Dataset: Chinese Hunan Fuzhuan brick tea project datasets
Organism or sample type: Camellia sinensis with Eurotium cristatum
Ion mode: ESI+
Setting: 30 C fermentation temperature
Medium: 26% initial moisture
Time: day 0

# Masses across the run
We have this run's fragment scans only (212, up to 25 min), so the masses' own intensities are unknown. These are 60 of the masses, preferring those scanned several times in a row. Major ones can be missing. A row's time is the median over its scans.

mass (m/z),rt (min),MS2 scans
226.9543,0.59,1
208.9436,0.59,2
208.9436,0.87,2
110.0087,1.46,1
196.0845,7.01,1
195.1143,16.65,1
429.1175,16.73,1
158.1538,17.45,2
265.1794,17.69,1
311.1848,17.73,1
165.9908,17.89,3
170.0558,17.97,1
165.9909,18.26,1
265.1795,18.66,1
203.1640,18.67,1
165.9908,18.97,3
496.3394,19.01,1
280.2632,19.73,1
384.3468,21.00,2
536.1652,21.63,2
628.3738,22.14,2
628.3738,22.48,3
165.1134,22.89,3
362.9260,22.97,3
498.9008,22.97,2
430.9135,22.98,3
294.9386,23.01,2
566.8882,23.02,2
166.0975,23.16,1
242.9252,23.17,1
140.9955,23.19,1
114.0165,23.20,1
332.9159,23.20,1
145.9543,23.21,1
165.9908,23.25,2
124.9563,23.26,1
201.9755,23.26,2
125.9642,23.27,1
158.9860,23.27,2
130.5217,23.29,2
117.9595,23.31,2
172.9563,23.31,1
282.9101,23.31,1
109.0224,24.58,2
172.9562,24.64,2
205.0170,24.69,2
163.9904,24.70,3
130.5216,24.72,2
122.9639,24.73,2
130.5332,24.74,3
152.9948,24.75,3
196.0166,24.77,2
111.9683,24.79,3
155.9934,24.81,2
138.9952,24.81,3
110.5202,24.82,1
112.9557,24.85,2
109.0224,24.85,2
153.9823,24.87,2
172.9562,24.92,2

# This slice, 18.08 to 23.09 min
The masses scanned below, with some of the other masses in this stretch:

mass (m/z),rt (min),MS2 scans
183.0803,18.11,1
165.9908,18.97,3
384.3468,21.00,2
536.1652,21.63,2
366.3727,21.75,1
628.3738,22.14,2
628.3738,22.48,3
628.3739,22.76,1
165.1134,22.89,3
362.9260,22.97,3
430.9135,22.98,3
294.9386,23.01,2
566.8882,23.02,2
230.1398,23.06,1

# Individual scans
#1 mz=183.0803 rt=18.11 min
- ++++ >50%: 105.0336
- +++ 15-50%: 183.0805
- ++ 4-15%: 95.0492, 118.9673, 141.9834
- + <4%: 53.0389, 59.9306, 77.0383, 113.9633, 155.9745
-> Ion formula C13H11O+; adduct and structure open.
Assigned peaks: 183.0805 = precursor; 105.0336 = C7H5O+ (loss of C6H6); 95.0492 = C6H7O+ (loss of C7H4)

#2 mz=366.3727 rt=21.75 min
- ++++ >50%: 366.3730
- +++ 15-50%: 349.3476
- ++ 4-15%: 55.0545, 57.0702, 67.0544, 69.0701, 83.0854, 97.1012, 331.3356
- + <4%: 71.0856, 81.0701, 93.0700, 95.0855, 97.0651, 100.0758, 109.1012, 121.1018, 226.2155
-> Ion formula C24H48NO+; adduct and structure open.
Assigned peaks: 366.3730 = precursor; 349.3476 = C24H45O+ (loss of NH3); 331.3356 = C24H43+ (loss of H2O + NH3); 121.1018 = C9H13+; 109.1012 = C8H13+; 100.0758 = C5H10NO+; 97.1012 = C7H13+; 97.0651 = C6H9O+; 95.0855 = C7H11+; 93.0700 = C7H9+; 83.0854 = C6H11+; 81.0701 = C6H9+; 71.0856 = C5H11+; 69.0701 = C5H9+; 67.0544 = C5H7+; 57.0702 = C4H9+; 55.0545 = C4H7+

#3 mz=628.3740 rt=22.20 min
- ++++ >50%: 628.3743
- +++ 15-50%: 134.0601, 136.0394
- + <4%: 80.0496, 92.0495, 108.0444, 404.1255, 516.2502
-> [M+H]+ of C38H49N3O5: Bemotrizinol, CCCCC(CC)COc1ccc(-c2nc(-c3ccc(OC)cc3)nc(-c3ccc(OCC(CC)CCCC)cc3O)n2)c(O)c1, or an isomer much like it. Class: Phenol ethers.
Assigned peaks: 628.3743 = precursor; 136.0394 = C7H6NO2+; 134.0601 = C8H8NO+; 80.0496 = C5H6N+
Candidates for C38H49N3O5 [M+H]+, with the chance of each: Bemotrizinol, CCCCC(CC)COc1ccc(-c2nc(-c3ccc(OC)cc3)nc(-c3ccc(OCC(CC)CCCC)cc3O)n2)c(O)c1, p=48%; CCC(C)CC(CC)Oc1ccc(-c2nc(-c3ccc(OC)cc3)nc(-c3ccc(OC(CC)CC(C)CC)cc3O)n2)c(O)c1, p=5%; CCCCCCCCOc1ccc(-c2nc(-c3ccc(OC)cc3)nc(-c3ccc(OCCCCCCCC)cc3O)n2)c(O)c1, p=5%; CCCCCC(CC)Oc1cccc(-c2nc(-c3ccccc3OC)nc(-c3cccc(OC(CC)CCCCC)c3O)n2)c1O, p=3%; none of these, p=39%

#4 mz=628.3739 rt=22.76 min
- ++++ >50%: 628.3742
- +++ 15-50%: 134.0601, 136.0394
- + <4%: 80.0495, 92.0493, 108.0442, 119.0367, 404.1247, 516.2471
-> [M+H]+ of C38H49N3O5: Bemotrizinol, CCCCC(CC)COc1ccc(-c2nc(-c3ccc(OC)cc3)nc(-c3ccc(OCC(CC)CCCC)cc3O)n2)c(O)c1, or an isomer much like it.
Assigned peaks: 628.3742 = precursor; 136.0394 = C7H6NO2+; 134.0601 = C8H8NO+; 80.0495 = C5H6N+
Candidates for C38H49N3O5 [M+H]+, with the chance of each: Bemotrizinol, CCCCC(CC)COc1ccc(-c2nc(-c3ccc(OC)cc3)nc(-c3ccc(OCC(CC)CCCC)cc3O)n2)c(O)c1, p=48%; CCC(C)CC(CC)Oc1ccc(-c2nc(-c3ccc(OC)cc3)nc(-c3ccc(OC(CC)CC(C)CC)cc3O)n2)c(O)c1, p=5%; CCCCCCCCOc1ccc(-c2nc(-c3ccc(OC)cc3)nc(-c3ccc(OCCCCCCCC)cc3O)n2)c(O)c1, p=5%; CCCCCC(CC)Oc1cccc(-c2nc(-c3ccccc3OC)nc(-c3cccc(OC(CC)CCCCC)c3O)n2)c1O, p=3%; none of these, p=39%

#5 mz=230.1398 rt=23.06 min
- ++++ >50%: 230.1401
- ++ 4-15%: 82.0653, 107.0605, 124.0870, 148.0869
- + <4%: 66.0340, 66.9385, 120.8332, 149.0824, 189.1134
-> Ion formula C12H16N5+; adduct and structure open.
Assigned peaks: 230.1401 = precursor; 189.1134 = C10H13N4+ (loss of C2H3N); 149.0824 = C7H9N4+ (loss of C5H7N); 148.0869 = C8H10N3+ (loss of C4H6N2); 124.0870 = C6H10N3+ (loss of C6H6N2); 107.0605 = C6H7N2+ (loss of C6H9N3); 82.0653 = C5H8N+ (loss of C7H8N4); 66.0340 = C4H4N+ (loss of C8H12N4)

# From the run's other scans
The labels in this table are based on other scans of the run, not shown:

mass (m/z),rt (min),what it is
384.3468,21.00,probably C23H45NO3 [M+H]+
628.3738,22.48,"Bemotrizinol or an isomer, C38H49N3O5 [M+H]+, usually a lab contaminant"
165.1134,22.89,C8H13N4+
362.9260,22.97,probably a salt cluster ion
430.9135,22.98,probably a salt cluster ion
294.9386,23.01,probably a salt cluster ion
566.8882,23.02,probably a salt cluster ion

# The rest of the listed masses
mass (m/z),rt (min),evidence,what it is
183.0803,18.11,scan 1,C13H11O+
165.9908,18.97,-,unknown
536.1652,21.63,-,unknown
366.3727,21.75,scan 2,C24H48NO+
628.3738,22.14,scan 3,"Bemotrizinol or an isomer, C38H49N3O5 [M+H]+, usually a lab contaminant"
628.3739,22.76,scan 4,"Bemotrizinol or an isomer, C38H49N3O5 [M+H]+, usually a lab contaminant"
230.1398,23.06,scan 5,C12H16N5+